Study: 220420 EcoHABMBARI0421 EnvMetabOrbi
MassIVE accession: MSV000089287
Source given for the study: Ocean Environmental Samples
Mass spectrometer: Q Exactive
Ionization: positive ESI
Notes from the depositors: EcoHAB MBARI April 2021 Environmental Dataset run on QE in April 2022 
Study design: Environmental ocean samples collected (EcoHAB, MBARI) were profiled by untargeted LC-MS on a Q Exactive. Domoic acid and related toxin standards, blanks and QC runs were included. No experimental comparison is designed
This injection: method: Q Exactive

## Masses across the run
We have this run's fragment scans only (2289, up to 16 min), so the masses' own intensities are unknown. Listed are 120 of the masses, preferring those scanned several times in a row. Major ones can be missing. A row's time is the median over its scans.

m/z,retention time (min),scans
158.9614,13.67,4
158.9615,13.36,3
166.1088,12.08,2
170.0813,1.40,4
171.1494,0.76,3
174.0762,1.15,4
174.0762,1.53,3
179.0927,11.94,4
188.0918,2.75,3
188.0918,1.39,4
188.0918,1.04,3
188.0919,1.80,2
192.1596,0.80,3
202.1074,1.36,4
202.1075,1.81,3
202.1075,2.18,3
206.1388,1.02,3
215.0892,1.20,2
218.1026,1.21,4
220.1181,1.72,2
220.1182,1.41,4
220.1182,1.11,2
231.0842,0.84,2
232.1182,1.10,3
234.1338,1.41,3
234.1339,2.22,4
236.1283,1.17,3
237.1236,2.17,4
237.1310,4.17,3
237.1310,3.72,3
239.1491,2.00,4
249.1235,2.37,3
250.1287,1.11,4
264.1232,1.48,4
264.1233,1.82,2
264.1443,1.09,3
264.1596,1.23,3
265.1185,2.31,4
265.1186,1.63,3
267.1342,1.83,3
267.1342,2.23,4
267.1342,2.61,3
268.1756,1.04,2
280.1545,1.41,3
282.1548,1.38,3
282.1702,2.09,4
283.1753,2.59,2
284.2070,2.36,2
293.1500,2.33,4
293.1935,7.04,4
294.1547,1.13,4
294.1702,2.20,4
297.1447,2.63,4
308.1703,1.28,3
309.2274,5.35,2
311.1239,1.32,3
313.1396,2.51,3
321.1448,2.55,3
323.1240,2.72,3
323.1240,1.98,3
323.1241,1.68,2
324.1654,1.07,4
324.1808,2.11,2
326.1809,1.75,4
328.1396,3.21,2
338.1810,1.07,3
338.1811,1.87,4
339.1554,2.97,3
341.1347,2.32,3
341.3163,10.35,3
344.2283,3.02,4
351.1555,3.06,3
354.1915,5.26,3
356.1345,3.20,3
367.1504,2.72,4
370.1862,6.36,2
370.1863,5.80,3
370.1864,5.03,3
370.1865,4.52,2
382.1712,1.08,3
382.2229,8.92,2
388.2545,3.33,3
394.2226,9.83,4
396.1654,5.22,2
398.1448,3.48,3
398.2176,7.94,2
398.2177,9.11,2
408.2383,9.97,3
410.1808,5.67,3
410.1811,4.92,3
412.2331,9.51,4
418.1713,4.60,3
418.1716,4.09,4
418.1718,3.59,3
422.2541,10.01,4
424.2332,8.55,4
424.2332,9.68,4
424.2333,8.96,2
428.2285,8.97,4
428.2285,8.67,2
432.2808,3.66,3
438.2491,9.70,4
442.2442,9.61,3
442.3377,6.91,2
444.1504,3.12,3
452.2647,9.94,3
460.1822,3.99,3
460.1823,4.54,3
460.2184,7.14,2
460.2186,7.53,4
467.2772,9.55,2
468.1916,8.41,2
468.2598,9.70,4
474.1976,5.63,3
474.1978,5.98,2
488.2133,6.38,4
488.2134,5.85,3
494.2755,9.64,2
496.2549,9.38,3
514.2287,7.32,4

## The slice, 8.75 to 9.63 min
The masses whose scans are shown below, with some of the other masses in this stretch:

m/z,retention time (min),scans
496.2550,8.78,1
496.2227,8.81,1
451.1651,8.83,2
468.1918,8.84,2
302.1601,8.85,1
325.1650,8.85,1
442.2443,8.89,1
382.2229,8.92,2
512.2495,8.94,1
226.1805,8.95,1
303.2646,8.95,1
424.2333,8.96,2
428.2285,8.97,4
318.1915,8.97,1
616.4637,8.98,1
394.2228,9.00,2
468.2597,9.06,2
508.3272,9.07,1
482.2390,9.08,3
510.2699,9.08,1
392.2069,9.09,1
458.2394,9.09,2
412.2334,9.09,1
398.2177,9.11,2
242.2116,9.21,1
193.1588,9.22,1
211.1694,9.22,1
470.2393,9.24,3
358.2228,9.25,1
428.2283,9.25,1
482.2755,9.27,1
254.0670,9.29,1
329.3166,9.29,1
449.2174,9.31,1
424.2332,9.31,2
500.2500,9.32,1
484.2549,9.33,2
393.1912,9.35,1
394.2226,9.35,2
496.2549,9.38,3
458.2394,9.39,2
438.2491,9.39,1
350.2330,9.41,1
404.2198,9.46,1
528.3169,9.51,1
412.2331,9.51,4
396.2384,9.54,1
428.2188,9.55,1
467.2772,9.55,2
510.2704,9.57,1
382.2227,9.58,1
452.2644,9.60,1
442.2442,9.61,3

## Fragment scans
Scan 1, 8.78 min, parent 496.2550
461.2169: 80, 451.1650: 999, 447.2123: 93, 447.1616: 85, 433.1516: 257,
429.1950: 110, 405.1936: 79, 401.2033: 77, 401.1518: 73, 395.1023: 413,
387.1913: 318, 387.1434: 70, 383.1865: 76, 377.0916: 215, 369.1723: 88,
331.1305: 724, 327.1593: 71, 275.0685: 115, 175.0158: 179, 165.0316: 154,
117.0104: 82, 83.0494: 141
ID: By mass alone: 83.0494 C5H7O+.

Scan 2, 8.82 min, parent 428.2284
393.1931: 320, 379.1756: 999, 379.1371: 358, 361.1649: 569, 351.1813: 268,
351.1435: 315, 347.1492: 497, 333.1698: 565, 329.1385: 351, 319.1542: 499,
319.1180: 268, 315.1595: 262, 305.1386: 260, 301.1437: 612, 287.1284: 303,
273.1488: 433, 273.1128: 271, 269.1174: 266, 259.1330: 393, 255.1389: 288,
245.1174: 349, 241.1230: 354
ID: Likely formula C21H30O8 ([M+NH4]+, ion C21H34NO8+).
Peak assignments: 301.1437: C18H21O4+; 315.1595: C19H23O4+; 319.1542: C18H23O5+; 329.1385: C19H21O5+; 333.1698: C19H25O5+; 347.1492: C19H23O6+; 351.1435: C18H23O7+; 351.1813: C19H27O6+ loss of C2H7NO2; 361.1649: C20H25O6+; 379.1756: C20H27O7+

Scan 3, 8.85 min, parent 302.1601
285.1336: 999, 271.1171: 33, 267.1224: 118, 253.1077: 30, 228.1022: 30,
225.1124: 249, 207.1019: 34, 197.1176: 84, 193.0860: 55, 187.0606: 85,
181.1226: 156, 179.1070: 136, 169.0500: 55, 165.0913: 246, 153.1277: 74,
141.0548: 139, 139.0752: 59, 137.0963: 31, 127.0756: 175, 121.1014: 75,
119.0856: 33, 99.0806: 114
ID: Likely formula C14H20O6 ([M+NH4]+, ion C14H24NO6+).
Peak assignments: 99.0806: C6H11O+; 121.1014: C9H13+ loss of C5H11NO6; 127.0756: C7H11O2+ loss of C7H13NO4; 139.0752: C8H11O2+ loss of C6H13NO4; 141.0548: C7H9O3+ loss of C7H15NO3; 153.1277: C10H17O+ loss of C4H7NO5; 165.0913: C10H13O2+ loss of C4H11NO4; 169.0500: C8H9O4+ loss of C6H15NO2; 179.1070: C11H15O2+ loss of C3H9NO4; 181.1226: C11H17O2+ loss of C3H7NO4; 187.0606: C8H11O5+ loss of C6H13NO; 193.0860: C11H13O3+; 197.1176: C11H17O3+ loss of C3H7NO3; 225.1124: C12H17O4+ loss of C2H7NO2; 267.1224: C14H19O5+ loss of H2O + NH3; 285.1336: C14H21O6+ loss of NH3

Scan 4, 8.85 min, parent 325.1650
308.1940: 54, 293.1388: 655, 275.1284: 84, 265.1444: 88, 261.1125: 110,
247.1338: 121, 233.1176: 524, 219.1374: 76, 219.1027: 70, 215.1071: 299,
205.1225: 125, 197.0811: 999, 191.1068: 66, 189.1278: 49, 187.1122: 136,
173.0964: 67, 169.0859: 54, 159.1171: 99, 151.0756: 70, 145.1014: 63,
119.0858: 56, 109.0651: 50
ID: Likely formula C17H24O6 ([M+H]+, ion C17H25O6+).
Peak assignments: 109.0651: C7H9O+; 119.0858: C9H11+; 145.1014: C11H13+ loss of C6H12O6; 151.0756: C9H11O2+ loss of C8H14O4; 159.1171: C12H15+ loss of C5H10O6; 169.0859: C9H13O3+ loss of C8H12O3; 173.0964: C12H13O+ loss of C5H12O5; 187.1122: C13H15O+ loss of C4H10O5; 189.1278: C13H17O+ loss of C4H8O5; 191.1068: C12H15O2+ loss of C5H10O4; 197.0811: C10H13O4+ loss of C7H12O2; 205.1225: C13H17O2+ loss of C4H8O4; 215.1071: C14H15O2+; 219.1027: C13H15O3+ loss of C4H10O3; 219.1374: C14H19O2+ loss of C3H6O4; 233.1176: C14H17O3+ loss of C3H8O3; 247.1338: C15H19O3+ loss of C2H6O3; 261.1125: C15H17O4+; 265.1444: C15H21O4+ loss of C2H4O2; 275.1284: C16H19O4+; 293.1388: C16H21O5+ loss of CH4O

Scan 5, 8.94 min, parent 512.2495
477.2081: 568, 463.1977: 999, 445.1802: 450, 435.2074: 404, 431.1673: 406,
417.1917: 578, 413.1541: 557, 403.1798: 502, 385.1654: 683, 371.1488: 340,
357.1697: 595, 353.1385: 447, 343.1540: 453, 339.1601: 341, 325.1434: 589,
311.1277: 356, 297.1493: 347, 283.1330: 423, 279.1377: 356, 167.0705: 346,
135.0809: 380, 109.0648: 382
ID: Likely formula C25H34O10 ([M+NH4]+, ion C25H38NO10+).
Peak assignments: 109.0648: C7H9O+; 135.0809: C9H11O+; 167.0705: C9H11O3+; 279.1377: C19H19O2+; 385.1654: C22H25O6+; 417.1917: C23H29O7+; 463.1977: C24H31O9+

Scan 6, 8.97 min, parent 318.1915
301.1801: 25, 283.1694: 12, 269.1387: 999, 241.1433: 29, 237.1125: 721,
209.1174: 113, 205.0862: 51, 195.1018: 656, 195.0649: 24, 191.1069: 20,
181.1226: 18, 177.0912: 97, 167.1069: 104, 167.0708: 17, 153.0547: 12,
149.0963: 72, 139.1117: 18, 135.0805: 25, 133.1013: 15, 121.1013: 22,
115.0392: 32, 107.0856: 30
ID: Likely formula C15H24O6 ([M+NH4]+, ion C15H28NO6+).
Peak assignments: 149.0963: C10H13O+; 167.1069: C10H15O2+ loss of C5H13NO4; 205.0862: C12H13O3+; 209.1174: C12H17O3+; 237.1125: C13H17O4+; 269.1387: C14H21O5+

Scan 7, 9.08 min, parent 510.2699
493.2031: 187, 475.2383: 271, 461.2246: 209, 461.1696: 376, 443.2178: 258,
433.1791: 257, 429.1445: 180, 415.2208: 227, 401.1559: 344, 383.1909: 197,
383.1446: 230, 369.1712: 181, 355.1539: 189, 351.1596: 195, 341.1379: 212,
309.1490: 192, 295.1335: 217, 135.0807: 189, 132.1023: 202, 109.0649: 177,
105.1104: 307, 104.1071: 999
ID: Best ion formula, uncertain: C26H40NO9+.
Peak assignments: 104.1071: C5H14NO+; 109.0649: C7H9O+; 132.1023: C6H14NO2+; 135.0807: C9H11O+; 415.2208: C20H33NO8+•

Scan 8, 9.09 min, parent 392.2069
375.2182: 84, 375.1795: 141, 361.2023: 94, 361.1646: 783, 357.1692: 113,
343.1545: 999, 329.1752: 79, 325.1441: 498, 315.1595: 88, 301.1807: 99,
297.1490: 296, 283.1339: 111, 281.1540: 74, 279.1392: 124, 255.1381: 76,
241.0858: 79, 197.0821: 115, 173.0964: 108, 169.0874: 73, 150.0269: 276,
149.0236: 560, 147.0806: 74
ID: Likely formula C21H26O6 ([M+NH4]+, ion C21H30NO6+).
Peak assignments: 147.0806: C10H11O+; 149.0236: C8H5O3+; 173.0964: C12H13O+; 255.1381: C17H19O2+ loss of C4H11NO4; 279.1392: C19H19O2+; 281.1540: C19H21O2+; 283.1339: C18H19O3+; 297.1490: C19H21O3+; 301.1807: C19H25O3+ loss of C2H5NO3; 315.1595: C19H23O4+ loss of C2H7NO2; 325.1441: C20H21O4+; 329.1752: C20H25O4+ loss of CH5NO2; 343.1545: C20H23O5+; 357.1692: C21H25O5+ loss of H2O + NH3; 361.1646: C20H25O6+ loss of CH5N; 375.1795: C21H27O6+ loss of NH3

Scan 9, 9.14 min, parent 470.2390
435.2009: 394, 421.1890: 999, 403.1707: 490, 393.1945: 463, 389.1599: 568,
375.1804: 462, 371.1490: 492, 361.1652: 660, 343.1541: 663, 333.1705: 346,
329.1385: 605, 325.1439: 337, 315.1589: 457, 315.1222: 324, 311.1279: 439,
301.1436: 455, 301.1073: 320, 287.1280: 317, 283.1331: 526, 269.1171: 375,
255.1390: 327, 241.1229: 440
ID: Likely formula C23H32O9 ([M+NH4]+, ion C23H36NO9+).
Peak assignments: 241.1229: C16H17O2+; 255.1390: C17H19O2+; 325.1439: C20H21O4+; 333.1705: C19H25O5+ loss of C4H11NO4; 343.1541: C20H23O5+; 361.1652: C20H25O6+; 371.1490: C21H23O6+; 375.1804: C21H27O6+; 389.1599: C21H25O7+; 435.2009: C23H31O8+ loss of H2O + NH3

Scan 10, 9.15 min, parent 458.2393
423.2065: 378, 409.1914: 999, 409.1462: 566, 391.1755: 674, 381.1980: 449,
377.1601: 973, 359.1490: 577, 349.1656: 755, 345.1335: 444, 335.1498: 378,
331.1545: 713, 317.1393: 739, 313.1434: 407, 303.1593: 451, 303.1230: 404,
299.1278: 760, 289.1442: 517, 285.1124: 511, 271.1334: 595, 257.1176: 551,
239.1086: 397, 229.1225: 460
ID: Likely formula C22H32O9 ([M+NH4]+, ion C22H36NO9+).

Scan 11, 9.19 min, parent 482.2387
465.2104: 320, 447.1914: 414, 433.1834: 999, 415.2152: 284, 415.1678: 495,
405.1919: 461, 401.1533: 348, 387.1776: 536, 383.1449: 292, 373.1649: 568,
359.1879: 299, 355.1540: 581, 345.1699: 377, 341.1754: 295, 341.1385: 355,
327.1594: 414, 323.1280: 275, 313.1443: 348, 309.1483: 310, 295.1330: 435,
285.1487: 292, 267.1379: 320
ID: Composition C24H36NO9+; not identified further.

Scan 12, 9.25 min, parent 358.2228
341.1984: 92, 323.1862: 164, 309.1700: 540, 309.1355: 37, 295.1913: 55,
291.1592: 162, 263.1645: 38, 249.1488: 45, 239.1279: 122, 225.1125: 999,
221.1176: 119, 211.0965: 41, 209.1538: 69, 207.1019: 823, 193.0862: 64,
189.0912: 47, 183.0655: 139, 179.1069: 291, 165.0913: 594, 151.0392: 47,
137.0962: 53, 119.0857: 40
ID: Likely formula C18H28O6 ([M+NH4]+, ion C18H32NO6+).
Peak assignments: 137.0962: C9H13O+; 151.0392: C8H7O3+; 165.0913: C10H13O2+ loss of C8H19NO4; 179.1069: C11H15O2+ loss of C7H17NO4; 183.0655: C9H11O4+ loss of C9H21NO2; 189.0912: C12H13O2+; 193.0862: C11H13O3+; 209.1538: C13H21O2+ loss of C5H11NO4; 211.0965: C11H15O4+ loss of C7H17NO2; 225.1125: C12H17O4+ loss of C6H15NO2; 239.1279: C13H19O4+ loss of C5H13NO2; 249.1488: C15H21O3+; 291.1592: C17H23O4+; 295.1913: C17H27O4+ loss of CH5NO2; 309.1700: C17H25O5+; 323.1862: C18H27O5+ loss of H2O + NH3

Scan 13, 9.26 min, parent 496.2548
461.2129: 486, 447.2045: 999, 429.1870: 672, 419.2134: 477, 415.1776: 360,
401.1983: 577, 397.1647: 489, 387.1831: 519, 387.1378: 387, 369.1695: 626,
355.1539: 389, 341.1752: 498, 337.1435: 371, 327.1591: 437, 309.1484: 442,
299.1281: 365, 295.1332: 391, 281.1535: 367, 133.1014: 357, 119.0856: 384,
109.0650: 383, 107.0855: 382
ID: Composition C25H38NO9+; not identified further. This scan alone may not settle the call.

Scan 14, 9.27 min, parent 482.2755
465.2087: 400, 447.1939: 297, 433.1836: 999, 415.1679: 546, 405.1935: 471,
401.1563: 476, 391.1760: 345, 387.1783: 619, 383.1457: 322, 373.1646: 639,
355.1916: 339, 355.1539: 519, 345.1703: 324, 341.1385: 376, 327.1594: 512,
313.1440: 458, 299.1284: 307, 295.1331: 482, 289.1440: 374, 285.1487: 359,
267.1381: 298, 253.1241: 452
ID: Best ion formula, uncertain: C25H40NO8+. This ion alone may not settle the call. Some main peaks are unassigned, so the spectrum may be mixed.

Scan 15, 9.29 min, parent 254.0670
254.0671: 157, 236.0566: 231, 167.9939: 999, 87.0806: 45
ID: Likely formula C12H15NOS2 ([M+H]+, ion C12H16NOS2+). Class: Benzothiazoles.
Peak assignments: 87.0806: C5H11O+ loss of C7H5NS2; 167.9939: C7H6NS2+ loss of C5H10O; 236.0566: C12H14NS2+ loss of H2O; 254.0671: C12H16NOS2+ precursor

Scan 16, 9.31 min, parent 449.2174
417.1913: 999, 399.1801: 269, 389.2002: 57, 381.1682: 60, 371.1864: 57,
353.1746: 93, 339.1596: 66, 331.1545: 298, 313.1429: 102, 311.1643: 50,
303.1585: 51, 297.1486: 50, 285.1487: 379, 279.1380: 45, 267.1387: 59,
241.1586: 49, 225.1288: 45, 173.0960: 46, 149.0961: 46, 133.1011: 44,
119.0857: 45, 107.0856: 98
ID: Likely formula C24H32O8 ([M+H]+, ion C24H33O8+).
Peak assignments: 107.0856: C8H11+; 119.0857: C9H11+; 133.1011: C10H13+; 149.0961: C10H13O+; 173.0960: C12H13O+; 241.1586: C17H21O+; 267.1387: C18H19O2+ loss of C6H14O6; 285.1487: C18H21O3+ loss of C6H12O5; 297.1486: C19H21O3+ loss of C5H12O5; 303.1585: C18H23O4+ loss of C6H10O4; 311.1643: C20H23O3+ loss of C4H10O5; 313.1429: C19H21O4+ loss of C5H12O4; 331.1545: C19H23O5+ loss of C5H10O3; 339.1596: C21H23O4+; 353.1746: C22H25O4+; 371.1864: C22H27O5+ loss of C2H6O3; 399.1801: C23H27O6+; 417.1913: C23H29O7+ loss of CH4O

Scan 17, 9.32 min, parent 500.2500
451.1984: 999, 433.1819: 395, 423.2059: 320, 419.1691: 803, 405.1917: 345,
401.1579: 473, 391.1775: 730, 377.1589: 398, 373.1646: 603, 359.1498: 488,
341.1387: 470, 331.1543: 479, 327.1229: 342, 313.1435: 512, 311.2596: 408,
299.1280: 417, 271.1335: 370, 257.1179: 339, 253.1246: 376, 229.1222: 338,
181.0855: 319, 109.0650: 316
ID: Likely formula C24H34O10 ([M+NH4]+, ion C24H38NO10+).

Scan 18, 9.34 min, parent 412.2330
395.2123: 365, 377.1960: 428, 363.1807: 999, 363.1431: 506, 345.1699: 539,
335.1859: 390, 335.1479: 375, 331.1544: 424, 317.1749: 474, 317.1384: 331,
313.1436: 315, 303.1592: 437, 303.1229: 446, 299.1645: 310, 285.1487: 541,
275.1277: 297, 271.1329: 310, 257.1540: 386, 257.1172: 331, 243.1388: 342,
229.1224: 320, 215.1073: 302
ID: Likely formula C21H30O7 ([M+NH4]+, ion C21H34NO7+).
Peak assignments: 215.1073: C14H15O2+; 285.1487: C18H21O3+; 299.1645: C19H23O3+; 303.1592: C18H23O4+; 313.1436: C19H21O4+; 317.1384: C18H21O5+; 317.1749: C19H25O4+; 331.1544: C19H23O5+; 335.1859: C19H27O5+ loss of C2H7NO2; 345.1699: C20H25O5+; 363.1807: C20H27O6+; 377.1960: C21H29O6+ loss of H2O + NH3

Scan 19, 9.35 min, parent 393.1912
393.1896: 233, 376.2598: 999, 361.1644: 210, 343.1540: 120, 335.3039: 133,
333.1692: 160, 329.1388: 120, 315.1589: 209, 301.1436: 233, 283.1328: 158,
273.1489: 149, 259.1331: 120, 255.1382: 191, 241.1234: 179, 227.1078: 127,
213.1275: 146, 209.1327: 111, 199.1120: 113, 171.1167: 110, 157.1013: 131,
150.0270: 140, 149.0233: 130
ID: Composition C21H29O7+; not identified further.
Peak assignments: 149.0233: C8H5O3+; 157.1013: C12H13+; 171.1167: C13H15+; 199.1120: C14H15O+ loss of C7H14O6; 209.1327: C16H17+ loss of C5H12O7; 213.1275: C15H17O+ loss of C6H12O6; 227.1078: C15H15O2+ loss of C6H14O5; 241.1234: C16H17O2+ loss of C5H12O5; 255.1382: C17H19O2+ loss of C4H10O5; 259.1331: C16H19O3+ loss of C5H10O4; 273.1489: C17H21O3+ loss of C4H8O4; 283.1328: C18H19O3+; 301.1436: C18H21O4+ loss of C3H8O3; 315.1589: C19H23O4+ loss of C2H6O3; 329.1388: C19H21O5+; 333.1692: C19H25O5+ loss of C2H4O2; 343.1540: C20H23O5+; 361.1644: C20H25O6+ loss of CH4O; 393.1896: C21H29O7+ precursor

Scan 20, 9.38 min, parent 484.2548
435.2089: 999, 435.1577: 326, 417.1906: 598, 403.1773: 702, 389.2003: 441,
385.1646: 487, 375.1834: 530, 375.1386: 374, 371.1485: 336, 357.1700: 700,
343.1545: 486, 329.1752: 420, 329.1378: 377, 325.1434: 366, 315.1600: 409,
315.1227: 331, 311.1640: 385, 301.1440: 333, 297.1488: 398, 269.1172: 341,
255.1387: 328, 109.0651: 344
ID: Composition C24H38NO9+; not identified further. This ion alone may not settle the call.

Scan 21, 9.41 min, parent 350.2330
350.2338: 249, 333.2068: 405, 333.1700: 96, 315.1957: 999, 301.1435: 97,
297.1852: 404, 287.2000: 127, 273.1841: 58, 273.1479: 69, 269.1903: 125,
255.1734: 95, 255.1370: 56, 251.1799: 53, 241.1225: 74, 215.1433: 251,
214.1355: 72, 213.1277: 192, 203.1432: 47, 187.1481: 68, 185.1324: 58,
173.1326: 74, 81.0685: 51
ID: Likely formula C20H28O4 ([M+NH4]+, ion C20H32NO4+).
Peak assignments: 173.1326: C13H17+ loss of C7H15NO4; 185.1324: C14H17+ loss of C6H15NO4; 187.1481: C14H19+ loss of C6H13NO4; 203.1432: C14H19O+ loss of C6H13NO3; 215.1433: C15H19O+ loss of C5H13NO3; 251.1799: C19H23+; 269.1903: C19H25O+; 273.1479: C17H21O3+; 287.2000: C19H27O2+ loss of CH5NO2; 297.1852: C20H25O2+ loss of 2 H2O + NH3; 315.1957: C20H27O3+ loss of H2O + NH3; 333.2068: C20H29O4+ loss of NH3; 350.2338: C20H32NO4+ precursor

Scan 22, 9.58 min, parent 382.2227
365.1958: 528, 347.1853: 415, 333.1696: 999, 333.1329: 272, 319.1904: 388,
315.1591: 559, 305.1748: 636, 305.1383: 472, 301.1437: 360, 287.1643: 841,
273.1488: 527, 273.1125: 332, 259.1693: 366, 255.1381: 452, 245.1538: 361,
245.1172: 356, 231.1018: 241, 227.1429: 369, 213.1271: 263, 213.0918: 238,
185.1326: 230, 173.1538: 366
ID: Best ion formula, uncertain: C20H32NO6+. This ion alone may not settle the call.
Peak assignments: 173.1538: C10H21O2+; 185.1326: C14H17+ loss of C6H15NO6; 245.1538: C16H21O2+ loss of C4H11NO4; 255.1381: C17H19O2+; 259.1693: C17H23O2+ loss of C3H9NO4; 273.1488: C17H21O3+; 287.1643: C18H23O3+; 301.1437: C18H21O4+; 305.1383: C17H21O5+; 305.1748: C18H25O4+ loss of C2H7NO2; 315.1591: C19H23O4+; 319.1904: C19H27O4+ loss of CH5NO2; 333.1696: C19H25O5+; 347.1853: C20H27O5+ loss of H2O + NH3; 365.1958: C20H29O6+ loss of NH3

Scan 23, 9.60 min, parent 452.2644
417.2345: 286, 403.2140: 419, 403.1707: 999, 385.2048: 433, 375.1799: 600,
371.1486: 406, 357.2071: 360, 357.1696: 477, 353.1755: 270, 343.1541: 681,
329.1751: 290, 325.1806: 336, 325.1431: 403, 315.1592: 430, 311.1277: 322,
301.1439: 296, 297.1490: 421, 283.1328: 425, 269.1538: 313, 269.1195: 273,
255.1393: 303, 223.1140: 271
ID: Likely formula C24H34O7 ([M+NH4]+, ion C24H38NO7+). Some main peaks are unassigned, so the spectrum may be mixed.

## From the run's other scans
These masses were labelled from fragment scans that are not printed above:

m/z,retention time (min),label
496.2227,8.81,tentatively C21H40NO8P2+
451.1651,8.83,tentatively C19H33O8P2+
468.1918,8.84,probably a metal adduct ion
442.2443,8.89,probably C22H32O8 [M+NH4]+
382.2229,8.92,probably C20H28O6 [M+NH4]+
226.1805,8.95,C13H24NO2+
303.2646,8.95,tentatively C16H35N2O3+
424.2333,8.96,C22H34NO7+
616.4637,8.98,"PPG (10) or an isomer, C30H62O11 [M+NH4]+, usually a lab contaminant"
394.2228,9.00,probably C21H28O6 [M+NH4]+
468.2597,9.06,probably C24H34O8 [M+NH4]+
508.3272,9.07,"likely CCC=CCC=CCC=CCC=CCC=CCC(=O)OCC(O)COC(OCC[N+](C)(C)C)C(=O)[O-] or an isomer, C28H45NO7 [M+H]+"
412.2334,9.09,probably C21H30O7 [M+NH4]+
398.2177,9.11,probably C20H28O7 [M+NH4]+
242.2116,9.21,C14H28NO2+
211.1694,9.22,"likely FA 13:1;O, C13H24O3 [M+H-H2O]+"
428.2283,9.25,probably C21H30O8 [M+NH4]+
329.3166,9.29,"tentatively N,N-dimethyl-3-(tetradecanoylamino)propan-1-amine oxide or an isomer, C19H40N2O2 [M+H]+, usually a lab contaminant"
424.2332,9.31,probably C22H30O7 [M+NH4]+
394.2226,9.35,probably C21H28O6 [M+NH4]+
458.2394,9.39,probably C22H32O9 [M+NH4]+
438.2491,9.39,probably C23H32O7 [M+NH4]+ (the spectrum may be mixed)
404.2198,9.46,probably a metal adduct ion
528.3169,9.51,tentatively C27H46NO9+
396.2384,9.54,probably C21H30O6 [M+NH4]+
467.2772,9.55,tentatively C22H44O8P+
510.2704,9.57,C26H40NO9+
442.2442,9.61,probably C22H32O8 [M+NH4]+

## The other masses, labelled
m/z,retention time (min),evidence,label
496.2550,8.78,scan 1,no label
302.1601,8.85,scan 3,probably C14H20O6 [M+NH4]+
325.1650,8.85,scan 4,probably C17H24O6 [M+H]+
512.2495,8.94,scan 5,probably C25H34O10 [M+NH4]+
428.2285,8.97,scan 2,probably C21H30O8 [M+NH4]+
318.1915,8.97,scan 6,probably C15H24O6 [M+NH4]+
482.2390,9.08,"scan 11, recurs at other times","probably C24H36NO9+ (perhaps background, or a peak's tail)"
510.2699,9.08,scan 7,tentatively C26H40NO9+
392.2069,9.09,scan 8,probably C21H26O6 [M+NH4]+
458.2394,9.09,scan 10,probably C22H32O9 [M+NH4]+
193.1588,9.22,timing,probably [M+H-2H2O]+ of the molecule that gives 211.1694 (likely FA 13:1;O)
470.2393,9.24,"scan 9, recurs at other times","probably C23H32O9 [M+NH4]+ (perhaps background, or a peak's tail)"
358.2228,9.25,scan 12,probably C18H28O6 [M+NH4]+
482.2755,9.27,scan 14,tentatively C25H40NO8+ (the spectrum may be mixed)
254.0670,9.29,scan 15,probably C12H15NOS2 [M+H]+
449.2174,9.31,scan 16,probably C24H32O8 [M+H]+
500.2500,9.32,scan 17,probably C24H34O10 [M+NH4]+
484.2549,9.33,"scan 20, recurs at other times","probably C24H38NO9+ (perhaps background, or a peak's tail)"
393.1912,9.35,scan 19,C21H29O7+
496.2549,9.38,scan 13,probably C25H38NO9+
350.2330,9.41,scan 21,probably C20H28O4 [M+NH4]+
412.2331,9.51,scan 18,probably C21H30O7 [M+NH4]+
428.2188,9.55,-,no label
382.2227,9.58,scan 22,tentatively C20H32NO6+
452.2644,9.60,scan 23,probably C24H34O7 [M+NH4]+ (the spectrum may be mixed)

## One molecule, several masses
- At 9.22 min, 2 masses probably come from one molecule, likely FA 13:1;O (C13H24O3): 211.1694 [M+H-H2O]+ and 193.1588 [M+H-2H2O]+.